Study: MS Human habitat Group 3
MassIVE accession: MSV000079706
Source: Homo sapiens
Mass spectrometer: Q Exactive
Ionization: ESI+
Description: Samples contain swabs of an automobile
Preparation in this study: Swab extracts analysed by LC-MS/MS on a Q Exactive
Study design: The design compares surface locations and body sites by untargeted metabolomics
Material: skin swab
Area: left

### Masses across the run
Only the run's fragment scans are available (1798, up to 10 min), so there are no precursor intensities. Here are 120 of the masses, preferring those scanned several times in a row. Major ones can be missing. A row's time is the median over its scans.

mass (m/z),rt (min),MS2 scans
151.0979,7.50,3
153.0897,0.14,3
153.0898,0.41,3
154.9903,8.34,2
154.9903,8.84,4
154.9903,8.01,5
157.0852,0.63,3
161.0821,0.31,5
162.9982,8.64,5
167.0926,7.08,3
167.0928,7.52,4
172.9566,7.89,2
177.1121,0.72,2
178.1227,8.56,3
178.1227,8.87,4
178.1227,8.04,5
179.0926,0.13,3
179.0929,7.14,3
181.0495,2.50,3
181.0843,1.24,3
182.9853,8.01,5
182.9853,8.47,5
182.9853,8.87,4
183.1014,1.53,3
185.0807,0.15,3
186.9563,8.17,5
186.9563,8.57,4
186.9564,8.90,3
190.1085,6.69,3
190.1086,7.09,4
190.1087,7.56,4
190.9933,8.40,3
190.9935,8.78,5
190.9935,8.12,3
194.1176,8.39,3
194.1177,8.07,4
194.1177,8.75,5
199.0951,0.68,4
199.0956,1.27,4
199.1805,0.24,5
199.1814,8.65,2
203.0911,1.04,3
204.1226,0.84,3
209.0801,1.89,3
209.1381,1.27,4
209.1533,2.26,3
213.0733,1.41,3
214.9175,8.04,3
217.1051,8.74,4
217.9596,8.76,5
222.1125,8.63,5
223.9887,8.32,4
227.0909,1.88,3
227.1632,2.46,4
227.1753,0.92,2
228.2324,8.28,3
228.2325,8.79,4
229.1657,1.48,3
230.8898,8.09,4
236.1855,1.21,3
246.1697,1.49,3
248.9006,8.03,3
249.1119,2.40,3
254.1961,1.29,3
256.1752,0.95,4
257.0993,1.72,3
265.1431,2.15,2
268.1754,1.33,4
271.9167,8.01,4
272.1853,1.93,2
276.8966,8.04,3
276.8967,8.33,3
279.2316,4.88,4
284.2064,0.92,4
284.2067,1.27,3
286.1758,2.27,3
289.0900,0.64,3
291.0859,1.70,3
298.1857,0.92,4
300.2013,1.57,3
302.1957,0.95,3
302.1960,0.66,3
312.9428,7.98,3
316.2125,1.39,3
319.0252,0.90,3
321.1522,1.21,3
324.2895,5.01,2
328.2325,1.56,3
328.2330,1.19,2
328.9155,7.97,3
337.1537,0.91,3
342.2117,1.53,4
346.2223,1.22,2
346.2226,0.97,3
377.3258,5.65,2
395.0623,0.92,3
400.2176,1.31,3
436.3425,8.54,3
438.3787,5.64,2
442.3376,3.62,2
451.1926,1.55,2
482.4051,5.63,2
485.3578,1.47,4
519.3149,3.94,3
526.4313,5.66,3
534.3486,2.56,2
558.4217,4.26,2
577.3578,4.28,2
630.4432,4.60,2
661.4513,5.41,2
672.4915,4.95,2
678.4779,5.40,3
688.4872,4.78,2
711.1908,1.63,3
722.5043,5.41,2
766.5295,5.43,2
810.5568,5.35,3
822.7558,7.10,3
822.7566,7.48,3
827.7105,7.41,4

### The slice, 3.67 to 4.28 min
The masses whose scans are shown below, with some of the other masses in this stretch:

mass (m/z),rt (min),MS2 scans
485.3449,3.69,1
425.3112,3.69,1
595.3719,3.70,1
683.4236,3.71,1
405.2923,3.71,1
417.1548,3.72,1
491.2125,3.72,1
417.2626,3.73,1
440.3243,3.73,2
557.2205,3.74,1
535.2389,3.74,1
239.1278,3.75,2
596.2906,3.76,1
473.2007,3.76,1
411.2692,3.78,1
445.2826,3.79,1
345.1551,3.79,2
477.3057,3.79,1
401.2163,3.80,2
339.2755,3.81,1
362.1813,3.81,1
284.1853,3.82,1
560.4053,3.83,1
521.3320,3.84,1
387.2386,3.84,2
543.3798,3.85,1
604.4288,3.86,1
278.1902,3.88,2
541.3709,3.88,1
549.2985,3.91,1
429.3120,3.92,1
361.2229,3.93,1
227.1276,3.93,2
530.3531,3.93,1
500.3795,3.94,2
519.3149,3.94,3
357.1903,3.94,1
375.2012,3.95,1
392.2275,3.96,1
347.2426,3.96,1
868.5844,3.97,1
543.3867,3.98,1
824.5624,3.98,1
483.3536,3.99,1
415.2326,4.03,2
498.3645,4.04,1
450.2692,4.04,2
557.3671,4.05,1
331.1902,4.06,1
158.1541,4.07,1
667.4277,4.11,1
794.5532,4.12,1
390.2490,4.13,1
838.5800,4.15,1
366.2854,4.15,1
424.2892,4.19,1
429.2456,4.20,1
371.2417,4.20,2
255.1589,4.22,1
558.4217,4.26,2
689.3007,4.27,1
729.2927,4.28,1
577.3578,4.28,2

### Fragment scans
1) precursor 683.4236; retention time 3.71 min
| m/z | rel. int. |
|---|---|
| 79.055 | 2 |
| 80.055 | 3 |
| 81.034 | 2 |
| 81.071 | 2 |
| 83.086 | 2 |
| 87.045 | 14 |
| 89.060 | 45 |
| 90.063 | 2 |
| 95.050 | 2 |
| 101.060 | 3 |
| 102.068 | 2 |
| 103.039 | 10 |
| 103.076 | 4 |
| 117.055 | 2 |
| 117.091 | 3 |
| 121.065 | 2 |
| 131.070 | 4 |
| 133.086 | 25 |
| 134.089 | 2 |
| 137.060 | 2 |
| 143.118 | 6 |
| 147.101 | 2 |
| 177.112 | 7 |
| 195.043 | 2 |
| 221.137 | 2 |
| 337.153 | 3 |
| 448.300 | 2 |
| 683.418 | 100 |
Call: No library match. Tentative formulas, best first: C32H64N2O11P+ 0.15. Fragments with one fitting formula: 143.118 C7H15N2O+, 131.070 C6H11O3+, 117.091 C6H13O2+, 103.076 C5H11O2+, 103.039 C4H7O3+, 101.060 C5H9O2+, 89.060 C4H9O2+, 87.045 C4H7O2+.

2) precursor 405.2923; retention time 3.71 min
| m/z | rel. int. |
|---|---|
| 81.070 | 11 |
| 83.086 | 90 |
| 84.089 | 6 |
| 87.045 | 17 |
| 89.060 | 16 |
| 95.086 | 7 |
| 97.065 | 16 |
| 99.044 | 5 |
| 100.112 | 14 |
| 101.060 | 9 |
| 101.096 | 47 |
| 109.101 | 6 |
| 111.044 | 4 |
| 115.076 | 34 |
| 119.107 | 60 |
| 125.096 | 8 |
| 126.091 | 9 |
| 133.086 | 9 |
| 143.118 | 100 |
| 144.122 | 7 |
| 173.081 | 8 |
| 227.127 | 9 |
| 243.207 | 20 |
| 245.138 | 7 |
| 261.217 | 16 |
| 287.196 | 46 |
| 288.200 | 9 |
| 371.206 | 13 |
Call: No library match. No confident formula. Fragments with one fitting formula: 143.118 C7H15N2O+, 126.091 C7H12NO+, 125.096 C8H13O+, 119.107 C6H15O2+, 115.076 C6H11O2+, 109.101 C8H13+, 101.096 C6H13O+, 101.060 C5H9O2+, 100.112 C6H14N+, 97.065 C6H9O+, 95.086 C7H11+, 89.060 C4H9O2+, 87.045 C4H7O2+, 83.086 C6H11+, 81.070 C6H9+.

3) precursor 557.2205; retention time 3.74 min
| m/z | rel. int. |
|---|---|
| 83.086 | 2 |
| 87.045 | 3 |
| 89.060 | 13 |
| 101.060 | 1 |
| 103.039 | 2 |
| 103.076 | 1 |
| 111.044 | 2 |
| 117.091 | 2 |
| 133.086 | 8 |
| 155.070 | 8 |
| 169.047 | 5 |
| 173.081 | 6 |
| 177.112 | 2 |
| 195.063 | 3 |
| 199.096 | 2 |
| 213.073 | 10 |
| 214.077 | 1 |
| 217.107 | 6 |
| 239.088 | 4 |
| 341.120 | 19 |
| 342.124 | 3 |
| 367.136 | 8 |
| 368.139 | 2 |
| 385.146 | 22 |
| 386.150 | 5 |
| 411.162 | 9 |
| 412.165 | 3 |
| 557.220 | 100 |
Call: Likely formula C24H38O13 ([M+Na]+, ion C24H38NaO13+). (p = 0.95). Likely class: Carboxylic acids and derivatives.
Chance of each structure for C24H38O13 [M+Na]+:
O=C(O)CCCCC(=O)OCCOC(=O)CCCCC(=O)OCCOC(=O)CCCCC(=O)OCCO (in silico) (14%)
not listed (86%)
Peaks:
83.086 C6H11+
87.045 C4H7O2+
89.060 C4H9O2+
101.060 C5H9O2+
103.039 C4H7O3+
103.076 C5H11O2+
111.044 C6H7O2+
117.091 C6H13O2+
155.070 C8H11O3+
169.047 C6H10NaO4+
173.081 C8H13O4+
195.063 C8H12NaO4+
199.096 C10H15O4+
213.073 C8H14NaO5+
217.107 C10H17O5+
411.162 C18H28NaO9+
557.220 C24H38NaO13+ (precursor)

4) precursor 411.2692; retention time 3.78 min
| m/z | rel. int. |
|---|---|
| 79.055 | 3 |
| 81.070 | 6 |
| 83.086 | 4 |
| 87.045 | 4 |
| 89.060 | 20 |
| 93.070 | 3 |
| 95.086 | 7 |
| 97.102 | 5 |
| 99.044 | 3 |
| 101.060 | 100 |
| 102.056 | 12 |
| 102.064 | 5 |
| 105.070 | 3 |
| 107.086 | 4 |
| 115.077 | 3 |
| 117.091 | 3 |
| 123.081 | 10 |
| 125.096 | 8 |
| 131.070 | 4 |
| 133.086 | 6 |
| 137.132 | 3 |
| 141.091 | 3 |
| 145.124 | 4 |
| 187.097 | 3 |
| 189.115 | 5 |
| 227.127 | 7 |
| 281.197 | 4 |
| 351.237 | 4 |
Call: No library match. No confident formula. Fragments with one fitting formula: 125.096 C8H13O+, 123.081 C8H11O+, 101.060 C5H9O2+, 95.086 C7H11+, 89.060 C4H9O2+, 81.070 C6H9+.

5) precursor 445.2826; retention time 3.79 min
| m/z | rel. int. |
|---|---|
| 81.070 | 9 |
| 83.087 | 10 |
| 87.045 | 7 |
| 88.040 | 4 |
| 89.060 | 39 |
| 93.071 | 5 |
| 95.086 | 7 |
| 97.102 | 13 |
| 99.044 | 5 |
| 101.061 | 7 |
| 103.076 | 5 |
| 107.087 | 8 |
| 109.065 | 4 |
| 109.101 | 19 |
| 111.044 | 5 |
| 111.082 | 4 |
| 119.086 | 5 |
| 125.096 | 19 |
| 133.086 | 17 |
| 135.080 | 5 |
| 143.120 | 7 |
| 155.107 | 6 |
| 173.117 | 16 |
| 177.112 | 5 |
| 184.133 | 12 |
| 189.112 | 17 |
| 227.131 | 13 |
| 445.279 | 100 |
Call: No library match. Tentative formulas, best first: C22H42N2O5P+ 0.27. Fragments with one fitting formula: 155.107 C9H15O2+, 135.080 C9H11O+, 125.096 C8H13O+, 119.086 C9H11+, 111.044 C6H7O2+, 109.101 C8H13+, 109.065 C7H9O+, 103.076 C5H11O2+, 99.044 C5H7O2+, 97.102 C7H13+, 95.086 C7H11+, 89.060 C4H9O2+, 88.040 C3H6NO2+, 87.045 C4H7O2+, 81.070 C6H9+.

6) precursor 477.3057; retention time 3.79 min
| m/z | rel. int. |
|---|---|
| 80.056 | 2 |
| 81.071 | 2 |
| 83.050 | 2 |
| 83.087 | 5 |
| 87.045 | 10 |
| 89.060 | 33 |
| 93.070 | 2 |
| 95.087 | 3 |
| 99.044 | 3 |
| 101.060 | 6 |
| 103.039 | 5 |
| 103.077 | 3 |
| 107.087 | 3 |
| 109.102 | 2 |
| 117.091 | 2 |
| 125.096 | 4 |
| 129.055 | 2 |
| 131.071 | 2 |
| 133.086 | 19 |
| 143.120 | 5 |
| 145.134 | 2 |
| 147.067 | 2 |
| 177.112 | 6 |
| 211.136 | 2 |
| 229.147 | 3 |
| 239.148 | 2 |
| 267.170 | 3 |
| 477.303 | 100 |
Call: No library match. No confident formula. Fragments with one fitting formula: 147.067 C7H7N4+, 145.134 C7H17N2O+, 131.071 C6H11O3+, 129.055 C6H9O3+, 125.096 C8H13O+, 117.091 C6H13O2+, 109.102 C8H13+, 103.039 C4H7O3+, 101.060 C5H9O2+, 99.044 C5H7O2+, 93.070 C7H9+, 89.060 C4H9O2+, 87.045 C4H7O2+, 83.050 C5H7O+.

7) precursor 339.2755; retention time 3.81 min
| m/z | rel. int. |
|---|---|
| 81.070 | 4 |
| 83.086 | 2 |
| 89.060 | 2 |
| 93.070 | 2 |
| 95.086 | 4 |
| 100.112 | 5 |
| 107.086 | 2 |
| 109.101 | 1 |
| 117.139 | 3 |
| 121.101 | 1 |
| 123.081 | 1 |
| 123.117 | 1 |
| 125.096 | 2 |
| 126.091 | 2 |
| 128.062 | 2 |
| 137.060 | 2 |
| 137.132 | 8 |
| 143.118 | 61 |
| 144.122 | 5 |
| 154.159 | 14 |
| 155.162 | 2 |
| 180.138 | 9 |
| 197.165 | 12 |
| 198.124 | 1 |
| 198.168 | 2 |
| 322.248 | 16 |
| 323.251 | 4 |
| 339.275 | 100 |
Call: Likely formula C18H34N4O2 ([M+H]+, ion C18H35N4O2+). (p = 0.82).
Chance of each structure for C18H34N4O2 [M+H]+:
CC1(C)CC(N=C=O)CC(C)(CNC(=O)NCCCCCCN)C1 (in silico) (20%)
not listed (80%)
Peaks:
81.070 C6H9+
95.086 C7H11+
100.112 C6H14N+
117.139 C6H17N2+
137.132 C10H17+
143.118 C7H15N2O+
154.159 C10H20N+
180.138 C11H18NO+
197.165 C11H21N2O+
339.275 C18H35N4O2+ (precursor)

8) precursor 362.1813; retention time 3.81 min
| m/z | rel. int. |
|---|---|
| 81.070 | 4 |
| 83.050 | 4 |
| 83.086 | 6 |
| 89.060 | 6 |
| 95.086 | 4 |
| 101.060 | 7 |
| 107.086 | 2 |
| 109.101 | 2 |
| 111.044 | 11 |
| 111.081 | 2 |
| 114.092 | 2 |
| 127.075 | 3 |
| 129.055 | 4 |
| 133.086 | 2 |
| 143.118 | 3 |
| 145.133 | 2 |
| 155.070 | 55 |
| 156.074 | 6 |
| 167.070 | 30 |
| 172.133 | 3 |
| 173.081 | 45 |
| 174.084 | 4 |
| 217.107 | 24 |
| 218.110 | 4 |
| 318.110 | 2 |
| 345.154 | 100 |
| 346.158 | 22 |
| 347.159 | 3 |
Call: Likely formula C16H24O8 ([M+NH4]+, ion C16H28NO8+). (p = 0.98).
Chance of each structure for C16H24O8 [M+NH4]+:
1,4,11,14-tetraoxacycloicosane-5,10,15,20-tetrone, O=C1CCCCC(=O)OCCOC(=O)CCCCC(=O)OCCO1 (20%)
CC1CC(=O)OC(C)CC(=O)OC(C)CC(=O)OC(C)CC(=O)O1 (5%)
not listed (75%)
Peaks:
81.070 C6H9+
83.050 C5H7O+
83.086 C6H11+
89.060 C4H9O2+
101.060 C5H9O2+
111.044 C6H7O2+
129.055 C6H9O3+
155.070 C8H11O3+
167.070 C9H11O3+
173.081 C8H13O4+
217.107 C10H17O5+
345.154 C16H25O8+ loss of NH3

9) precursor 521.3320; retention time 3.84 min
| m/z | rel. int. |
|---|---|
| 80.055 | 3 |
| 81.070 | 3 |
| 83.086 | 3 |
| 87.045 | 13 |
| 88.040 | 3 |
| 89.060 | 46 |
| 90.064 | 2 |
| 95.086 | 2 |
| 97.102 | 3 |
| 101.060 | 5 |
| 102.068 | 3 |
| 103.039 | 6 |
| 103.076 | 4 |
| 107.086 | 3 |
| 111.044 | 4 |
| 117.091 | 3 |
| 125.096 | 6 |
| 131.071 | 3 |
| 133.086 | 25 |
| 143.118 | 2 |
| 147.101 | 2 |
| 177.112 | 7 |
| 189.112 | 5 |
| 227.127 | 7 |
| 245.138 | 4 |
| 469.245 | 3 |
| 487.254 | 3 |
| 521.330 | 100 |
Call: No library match. Tentative formulas, best first: C26H49O10+ 0.78. Top candidate: [M+H]+ of C26H48O10. Assuming C26H49O10+: assigned ions: 189.112 C9H17O4+, 147.101 C7H15O3+, 131.071 C6H11O3+, 125.096 C8H13O+, 117.091 C6H13O2+, 111.044 C6H7O2+, 107.086 C8H11+, 103.076 C5H11O2+, 103.039 C4H7O3+, 101.060 C5H9O2+, 97.102 C7H13+, 95.086 C7H11+, 89.060 C4H9O2+, 87.045 C4H7O2+, 83.086 C6H11+, 81.070 C6H9+.

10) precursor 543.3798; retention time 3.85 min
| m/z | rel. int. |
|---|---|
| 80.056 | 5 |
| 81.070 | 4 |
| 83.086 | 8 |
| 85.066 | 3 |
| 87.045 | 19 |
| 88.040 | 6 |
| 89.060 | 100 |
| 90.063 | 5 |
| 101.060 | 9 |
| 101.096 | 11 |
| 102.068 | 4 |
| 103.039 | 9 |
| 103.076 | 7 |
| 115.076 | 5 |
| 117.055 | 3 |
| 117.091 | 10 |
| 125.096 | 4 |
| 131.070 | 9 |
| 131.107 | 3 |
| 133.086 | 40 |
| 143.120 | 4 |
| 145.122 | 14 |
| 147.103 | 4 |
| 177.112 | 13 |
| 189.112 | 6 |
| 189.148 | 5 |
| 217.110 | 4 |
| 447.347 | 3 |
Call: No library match. No confident formula. Fragments with one fitting formula: 145.122 C8H17O2+, 131.070 C6H11O3+, 117.091 C6H13O2+, 103.076 C5H11O2+, 103.039 C4H7O3+, 101.096 C6H13O+, 101.060 C5H9O2+, 89.060 C4H9O2+, 88.040 C3H6NO2+, 87.045 C4H7O2+, 83.086 C6H11+.

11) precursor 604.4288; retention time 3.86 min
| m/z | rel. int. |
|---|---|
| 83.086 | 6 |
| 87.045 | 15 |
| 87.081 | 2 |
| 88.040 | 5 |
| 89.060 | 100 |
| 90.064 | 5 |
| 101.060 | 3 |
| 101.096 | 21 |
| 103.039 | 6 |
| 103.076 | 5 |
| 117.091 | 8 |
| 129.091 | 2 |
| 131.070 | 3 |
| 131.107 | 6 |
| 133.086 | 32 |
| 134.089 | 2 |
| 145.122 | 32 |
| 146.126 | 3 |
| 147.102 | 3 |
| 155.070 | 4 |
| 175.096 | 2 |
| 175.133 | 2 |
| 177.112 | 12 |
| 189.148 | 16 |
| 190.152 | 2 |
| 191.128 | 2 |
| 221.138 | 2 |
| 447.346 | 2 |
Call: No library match. No confident formula. Fragments with one fitting formula: 145.122 C8H17O2+, 131.107 C7H15O2+, 117.091 C6H13O2+, 103.039 C4H7O3+, 101.096 C6H13O+, 89.060 C4H9O2+, 87.045 C4H7O2+, 83.086 C6H11+.

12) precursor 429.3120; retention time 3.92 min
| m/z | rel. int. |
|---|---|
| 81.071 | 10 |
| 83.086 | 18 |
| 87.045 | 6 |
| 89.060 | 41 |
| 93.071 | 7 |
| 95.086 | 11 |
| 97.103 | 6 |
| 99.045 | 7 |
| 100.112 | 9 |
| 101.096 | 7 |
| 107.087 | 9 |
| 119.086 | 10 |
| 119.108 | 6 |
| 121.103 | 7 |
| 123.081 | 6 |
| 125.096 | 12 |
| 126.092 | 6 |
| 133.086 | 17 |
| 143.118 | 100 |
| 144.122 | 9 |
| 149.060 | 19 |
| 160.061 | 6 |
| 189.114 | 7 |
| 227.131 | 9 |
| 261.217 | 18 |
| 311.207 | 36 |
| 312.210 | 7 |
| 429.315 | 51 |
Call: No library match. No confident formula. Fragments with one fitting formula: 126.092 C7H12NO+, 125.096 C8H13O+, 123.081 C8H11O+, 119.086 C9H11+, 101.096 C6H13O+, 100.112 C6H14N+, 99.045 C5H7O2+, 95.086 C7H11+, 89.060 C4H9O2+, 83.086 C6H11+.

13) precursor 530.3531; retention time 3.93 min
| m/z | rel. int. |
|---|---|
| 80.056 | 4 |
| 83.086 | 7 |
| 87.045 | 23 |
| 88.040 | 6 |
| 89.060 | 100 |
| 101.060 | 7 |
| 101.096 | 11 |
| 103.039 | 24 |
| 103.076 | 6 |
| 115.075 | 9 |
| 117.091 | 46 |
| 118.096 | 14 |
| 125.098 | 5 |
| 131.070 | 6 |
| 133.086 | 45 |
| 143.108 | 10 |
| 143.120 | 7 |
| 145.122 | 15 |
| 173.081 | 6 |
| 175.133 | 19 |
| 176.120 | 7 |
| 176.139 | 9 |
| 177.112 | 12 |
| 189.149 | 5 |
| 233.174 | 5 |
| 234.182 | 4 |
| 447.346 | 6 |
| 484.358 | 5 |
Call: Tentative composition C24H52NO11+. (p = 0.58).
Peaks:
83.086 C6H11+
87.045 C4H7O2+
88.040 C3H6NO2+
89.060 C4H9O2+
101.060 C5H9O2+
101.096 C6H13O+
103.039 C4H7O3+
103.076 C5H11O2+
115.075 C6H11O2+
117.091 C6H13O2+
131.070 C6H11O3+
145.122 C8H17O2+
173.081 C8H13O4+
175.133 C9H19O3+
189.149 C10H21O3+
233.174 C12H25O4+

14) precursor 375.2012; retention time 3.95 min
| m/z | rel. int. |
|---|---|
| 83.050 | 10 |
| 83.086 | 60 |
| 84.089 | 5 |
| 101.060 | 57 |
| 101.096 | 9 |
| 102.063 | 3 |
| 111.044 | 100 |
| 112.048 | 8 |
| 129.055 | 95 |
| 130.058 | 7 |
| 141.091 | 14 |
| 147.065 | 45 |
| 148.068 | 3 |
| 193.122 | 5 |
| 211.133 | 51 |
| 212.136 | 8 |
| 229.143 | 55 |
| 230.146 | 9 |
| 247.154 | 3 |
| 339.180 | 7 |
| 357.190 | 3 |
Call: Tentative composition C18H31O8+. (p = 0.82).
Peaks:
83.050 C5H7O+
83.086 C6H11+
101.060 C5H9O2+
101.096 C6H13O+
111.044 C6H7O2+
129.055 C6H9O3+
141.091 C8H13O2+
147.065 C6H11O4+
193.122 C12H17O2+
211.133 C12H19O3+
229.143 C12H21O4+
339.180 C18H27O6+ loss of 2 H2O

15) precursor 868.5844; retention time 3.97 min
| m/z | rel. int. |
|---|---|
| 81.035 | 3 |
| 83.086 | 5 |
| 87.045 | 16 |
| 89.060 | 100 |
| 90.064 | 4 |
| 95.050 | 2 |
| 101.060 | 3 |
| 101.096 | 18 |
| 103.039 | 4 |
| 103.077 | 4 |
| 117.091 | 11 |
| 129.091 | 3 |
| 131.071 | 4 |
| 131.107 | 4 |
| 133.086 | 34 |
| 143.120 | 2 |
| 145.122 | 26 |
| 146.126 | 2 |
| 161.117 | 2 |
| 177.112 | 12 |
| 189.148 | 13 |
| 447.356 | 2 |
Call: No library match. No confident formula. Fragments with one fitting formula: 145.122 C8H17O2+, 117.091 C6H13O2+, 101.096 C6H13O+, 89.060 C4H9O2+, 87.045 C4H7O2+, 83.086 C6H11+.

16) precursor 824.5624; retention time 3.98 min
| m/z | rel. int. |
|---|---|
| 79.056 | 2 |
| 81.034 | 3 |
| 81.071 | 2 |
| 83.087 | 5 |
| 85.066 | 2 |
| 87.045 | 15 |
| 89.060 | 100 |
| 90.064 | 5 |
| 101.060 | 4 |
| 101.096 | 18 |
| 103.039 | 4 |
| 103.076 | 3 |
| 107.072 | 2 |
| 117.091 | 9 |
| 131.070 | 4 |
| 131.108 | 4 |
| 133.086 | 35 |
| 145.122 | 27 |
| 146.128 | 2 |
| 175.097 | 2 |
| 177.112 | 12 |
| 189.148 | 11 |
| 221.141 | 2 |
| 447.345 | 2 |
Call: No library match. No confident formula. Fragments with one fitting formula: 145.122 C8H17O2+, 117.091 C6H13O2+, 101.096 C6H13O+, 89.060 C4H9O2+, 87.045 C4H7O2+.

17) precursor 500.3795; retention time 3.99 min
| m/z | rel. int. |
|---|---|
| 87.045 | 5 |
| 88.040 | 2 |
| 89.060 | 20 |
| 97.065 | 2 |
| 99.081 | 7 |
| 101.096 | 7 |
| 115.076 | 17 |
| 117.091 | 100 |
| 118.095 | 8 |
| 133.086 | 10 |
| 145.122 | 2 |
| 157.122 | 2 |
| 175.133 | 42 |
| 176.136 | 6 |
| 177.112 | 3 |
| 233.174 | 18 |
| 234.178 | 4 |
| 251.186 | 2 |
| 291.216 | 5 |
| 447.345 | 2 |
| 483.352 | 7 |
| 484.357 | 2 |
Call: Likely PPG (8), CC(O)COC(C)COC(C)COC(C)COC(C)COC(C)COC(C)COC(C)CO or a close isomer (C24H50O9, [M+NH4]+). (p = 0.78). Likely class: Organooxygen compounds.
Chance of each structure for C24H50O9 [M+NH4]+:
PPG (8), CC(O)COC(C)COC(C)COC(C)COC(C)COC(C)COC(C)COC(C)CO (46%)
CC(O)COC(C)COC(C)COC(C)COCC(C)OCC(C)OCC(C)OCC(C)O (11%)
OCCCOCCCOCCCOCCCOCCCOCCCOCCCOCCCO (7%)
not listed (36%)
Peaks:
87.045 C4H7O2+
89.060 C4H9O2+
99.081 C6H11O+
101.096 C6H13O+
115.076 C6H11O2+
117.091 C6H13O2+
175.133 C9H19O3+
233.174 C12H25O4+

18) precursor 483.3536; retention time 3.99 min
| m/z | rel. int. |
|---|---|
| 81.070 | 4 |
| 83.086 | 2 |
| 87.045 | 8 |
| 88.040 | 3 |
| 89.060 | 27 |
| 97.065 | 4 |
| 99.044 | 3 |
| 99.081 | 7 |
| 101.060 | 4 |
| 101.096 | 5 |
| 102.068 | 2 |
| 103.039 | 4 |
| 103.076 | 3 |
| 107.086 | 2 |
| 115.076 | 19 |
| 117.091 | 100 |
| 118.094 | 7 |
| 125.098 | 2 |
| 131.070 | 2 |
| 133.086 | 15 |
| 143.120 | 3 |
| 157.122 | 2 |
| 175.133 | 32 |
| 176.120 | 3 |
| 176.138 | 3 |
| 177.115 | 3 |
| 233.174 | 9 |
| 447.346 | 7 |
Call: Comes out with scan 17, and together they fit one molecule, C24H50O9, as [M+NH4]+ there and [M+H]+ here. The ion is then C24H51O9+.
Peaks:
81.070 C6H9+
87.045 C4H7O2+
89.060 C4H9O2+
99.081 C6H11O+
101.096 C6H13O+
115.076 C6H11O2+
117.091 C6H13O2+
175.133 C9H19O3+
233.174 C12H25O4+

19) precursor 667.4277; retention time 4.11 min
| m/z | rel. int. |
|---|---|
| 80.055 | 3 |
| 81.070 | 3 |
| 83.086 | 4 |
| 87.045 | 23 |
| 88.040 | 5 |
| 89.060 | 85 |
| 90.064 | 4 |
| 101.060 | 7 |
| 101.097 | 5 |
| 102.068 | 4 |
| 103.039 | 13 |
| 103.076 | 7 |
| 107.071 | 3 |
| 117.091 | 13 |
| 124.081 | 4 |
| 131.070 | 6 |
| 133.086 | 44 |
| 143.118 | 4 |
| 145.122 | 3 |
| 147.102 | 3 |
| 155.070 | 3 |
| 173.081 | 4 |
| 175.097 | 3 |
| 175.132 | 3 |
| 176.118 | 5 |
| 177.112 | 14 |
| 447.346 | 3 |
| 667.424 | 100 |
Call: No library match. Tentative formulas, best first: C34H59N4O9+ 0.15. Fragments with one fitting formula: 143.118 C7H15N2O+, 131.070 C6H11O3+, 117.091 C6H13O2+, 103.076 C5H11O2+, 103.039 C4H7O3+, 101.097 C6H13O+, 101.060 C5H9O2+, 89.060 C4H9O2+, 88.040 C3H6NO2+, 87.045 C4H7O2+.

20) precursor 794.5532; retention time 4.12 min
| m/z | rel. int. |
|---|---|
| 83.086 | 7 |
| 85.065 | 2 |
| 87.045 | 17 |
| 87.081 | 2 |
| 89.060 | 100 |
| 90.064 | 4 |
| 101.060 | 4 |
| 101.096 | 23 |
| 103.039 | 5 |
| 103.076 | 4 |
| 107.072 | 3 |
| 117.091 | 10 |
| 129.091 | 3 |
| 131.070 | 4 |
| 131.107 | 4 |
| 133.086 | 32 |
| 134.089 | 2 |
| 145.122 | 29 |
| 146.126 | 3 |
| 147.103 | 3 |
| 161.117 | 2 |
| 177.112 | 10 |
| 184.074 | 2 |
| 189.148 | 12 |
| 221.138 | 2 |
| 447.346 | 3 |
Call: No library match. No confident formula. Fragments with one fitting formula: 145.122 C8H17O2+, 117.091 C6H13O2+, 101.096 C6H13O+, 89.060 C4H9O2+, 87.045 C4H7O2+, 83.086 C6H11+.

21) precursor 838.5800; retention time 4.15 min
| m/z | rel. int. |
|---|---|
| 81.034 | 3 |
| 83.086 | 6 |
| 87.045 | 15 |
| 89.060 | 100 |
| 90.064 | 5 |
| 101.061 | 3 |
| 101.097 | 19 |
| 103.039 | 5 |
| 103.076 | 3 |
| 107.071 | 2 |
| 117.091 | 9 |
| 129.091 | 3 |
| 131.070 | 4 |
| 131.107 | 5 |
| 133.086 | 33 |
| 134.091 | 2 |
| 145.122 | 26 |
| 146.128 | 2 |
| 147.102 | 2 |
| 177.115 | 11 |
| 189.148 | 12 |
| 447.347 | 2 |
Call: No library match. No confident formula. Fragments with one fitting formula: 145.122 C8H17O2+, 131.107 C7H15O2+, 117.091 C6H13O2+, 101.097 C6H13O+, 89.060 C4H9O2+, 87.045 C4H7O2+, 83.086 C6H11+.

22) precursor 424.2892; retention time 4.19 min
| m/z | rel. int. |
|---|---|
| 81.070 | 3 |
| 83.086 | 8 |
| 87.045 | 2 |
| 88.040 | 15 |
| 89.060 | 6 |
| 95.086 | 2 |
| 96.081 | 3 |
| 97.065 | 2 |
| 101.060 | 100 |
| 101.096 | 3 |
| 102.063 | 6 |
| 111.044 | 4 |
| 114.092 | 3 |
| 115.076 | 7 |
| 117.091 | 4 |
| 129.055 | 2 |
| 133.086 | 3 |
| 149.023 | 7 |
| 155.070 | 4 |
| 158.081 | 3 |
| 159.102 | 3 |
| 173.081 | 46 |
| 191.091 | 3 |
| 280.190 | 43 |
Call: Tentative composition C20H42NO8+. (p = 0.65).
Peaks:
83.086 C6H11+
89.060 C4H9O2+
101.060 C5H9O2+
115.076 C6H11O2+
149.023 C8H5O3+
173.081 C8H13O4+

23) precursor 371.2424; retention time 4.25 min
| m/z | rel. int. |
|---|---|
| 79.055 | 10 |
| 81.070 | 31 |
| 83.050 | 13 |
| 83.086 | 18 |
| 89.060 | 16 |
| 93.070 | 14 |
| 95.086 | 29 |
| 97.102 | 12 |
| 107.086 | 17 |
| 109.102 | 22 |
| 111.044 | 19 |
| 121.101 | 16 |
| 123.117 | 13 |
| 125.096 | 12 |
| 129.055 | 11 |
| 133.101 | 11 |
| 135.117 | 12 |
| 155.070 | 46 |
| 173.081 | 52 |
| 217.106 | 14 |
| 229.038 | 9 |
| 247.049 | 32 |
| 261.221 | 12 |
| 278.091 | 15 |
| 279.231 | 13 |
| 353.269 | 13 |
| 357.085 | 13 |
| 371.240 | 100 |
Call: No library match. No confident formula. Fragments with one fitting formula: 155.070 C8H11O3+, 135.117 C10H15+, 129.055 C6H9O3+, 125.096 C8H13O+, 123.117 C9H15+, 121.101 C9H13+, 111.044 C6H7O2+, 109.102 C8H13+, 107.086 C8H11+, 97.102 C7H13+, 95.086 C7H11+, 93.070 C7H9+, 89.060 C4H9O2+, 83.086 C6H11+, 83.050 C5H7O+, 81.070 C6H9+, 79.055 C6H7+.

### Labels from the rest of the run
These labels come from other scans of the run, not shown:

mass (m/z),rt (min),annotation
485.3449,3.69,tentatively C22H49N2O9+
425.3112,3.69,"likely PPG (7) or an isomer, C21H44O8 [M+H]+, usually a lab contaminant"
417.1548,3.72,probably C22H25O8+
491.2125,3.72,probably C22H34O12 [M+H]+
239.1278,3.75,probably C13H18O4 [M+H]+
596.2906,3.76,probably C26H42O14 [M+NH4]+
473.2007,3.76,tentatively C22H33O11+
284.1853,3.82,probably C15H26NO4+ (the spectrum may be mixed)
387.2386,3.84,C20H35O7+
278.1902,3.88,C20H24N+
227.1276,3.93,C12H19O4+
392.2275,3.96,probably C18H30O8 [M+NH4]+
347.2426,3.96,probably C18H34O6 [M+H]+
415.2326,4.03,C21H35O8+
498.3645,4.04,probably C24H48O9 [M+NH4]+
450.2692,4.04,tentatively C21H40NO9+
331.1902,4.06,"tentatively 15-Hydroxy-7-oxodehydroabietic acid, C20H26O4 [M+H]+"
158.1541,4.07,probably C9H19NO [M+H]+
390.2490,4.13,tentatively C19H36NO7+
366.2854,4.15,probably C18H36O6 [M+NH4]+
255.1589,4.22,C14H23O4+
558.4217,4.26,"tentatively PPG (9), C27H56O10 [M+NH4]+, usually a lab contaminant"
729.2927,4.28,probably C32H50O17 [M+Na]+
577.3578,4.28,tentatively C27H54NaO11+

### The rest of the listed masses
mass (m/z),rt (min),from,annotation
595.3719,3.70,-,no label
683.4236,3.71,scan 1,no label
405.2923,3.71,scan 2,no label
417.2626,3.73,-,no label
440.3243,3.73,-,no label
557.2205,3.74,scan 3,probably C24H38O13 [M+Na]+
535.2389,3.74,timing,probably [M+H]+ of the molecule that gives 557.2205 (C24H38O13)
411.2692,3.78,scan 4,no label
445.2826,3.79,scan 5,no label
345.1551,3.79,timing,probably [M+H]+ of the molecule that gives 362.1813 (C16H24O8)
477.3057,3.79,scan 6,no label
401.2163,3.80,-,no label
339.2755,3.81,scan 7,probably C18H34N4O2 [M+H]+
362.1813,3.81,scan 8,probably C16H24O8 [M+NH4]+
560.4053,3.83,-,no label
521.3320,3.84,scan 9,no label
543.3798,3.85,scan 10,no label
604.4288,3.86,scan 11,no label
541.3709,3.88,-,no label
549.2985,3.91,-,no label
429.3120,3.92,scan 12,no label
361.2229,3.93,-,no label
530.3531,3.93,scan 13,tentatively C24H52NO11+
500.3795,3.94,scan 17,"likely PPG (8) or an isomer, C24H50O9 [M+NH4]+, usually a lab contaminant"
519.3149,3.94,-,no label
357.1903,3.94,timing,probably [M+H-H2O]+ of the molecule that gives 392.2275 (C18H30O8)
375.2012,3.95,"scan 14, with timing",probably [M+H]+ of the molecule that gives 392.2275 (C18H30O8)
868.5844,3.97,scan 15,no label
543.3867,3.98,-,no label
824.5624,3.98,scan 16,no label
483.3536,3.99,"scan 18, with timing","probably [M+H]+ of the molecule that gives 500.3795 (likely PPG (8) or an isomer), usually a lab contaminant"
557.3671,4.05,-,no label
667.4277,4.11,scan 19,no label
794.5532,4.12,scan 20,no label
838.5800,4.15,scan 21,no label
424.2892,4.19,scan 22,tentatively C20H42NO8+
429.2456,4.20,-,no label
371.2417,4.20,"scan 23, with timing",probably [M+Na]+ of the molecule that gives 366.2854 (C18H36O6)
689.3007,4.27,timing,probably [M+H-H2O]+ of the molecule that gives 729.2927 (C32H50O17)

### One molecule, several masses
- At 3.74 min, 2 masses probably come from one molecule, C24H38O13: 557.2205 [M+Na]+ and 535.2389 [M+H]+.
- At 3.81 min, 2 masses probably come from one molecule, C16H24O8: 362.1813 [M+NH4]+ and 345.1551 [M+H]+.
- At 3.94 min, 2 masses probably come from one molecule, likely PPG (8) or an isomer (C24H50O9), usually a lab contaminant: 500.3795 [M+NH4]+ and 483.3536 [M+H]+.
- At 3.96 min, 3 masses probably come from one molecule, C18H30O8: 392.2275 [M+NH4]+, 375.2012 [M+H]+ and 357.1903 [M+H-H2O]+.
- At 4.15 min, 2 masses probably come from one molecule, C18H36O6: 366.2854 [M+NH4]+ and 371.2417 [M+Na]+.
- At 4.28 min, 2 masses probably come from one molecule, C32H50O17: 729.2927 [M+Na]+ and 689.3007 [M+H-H2O]+.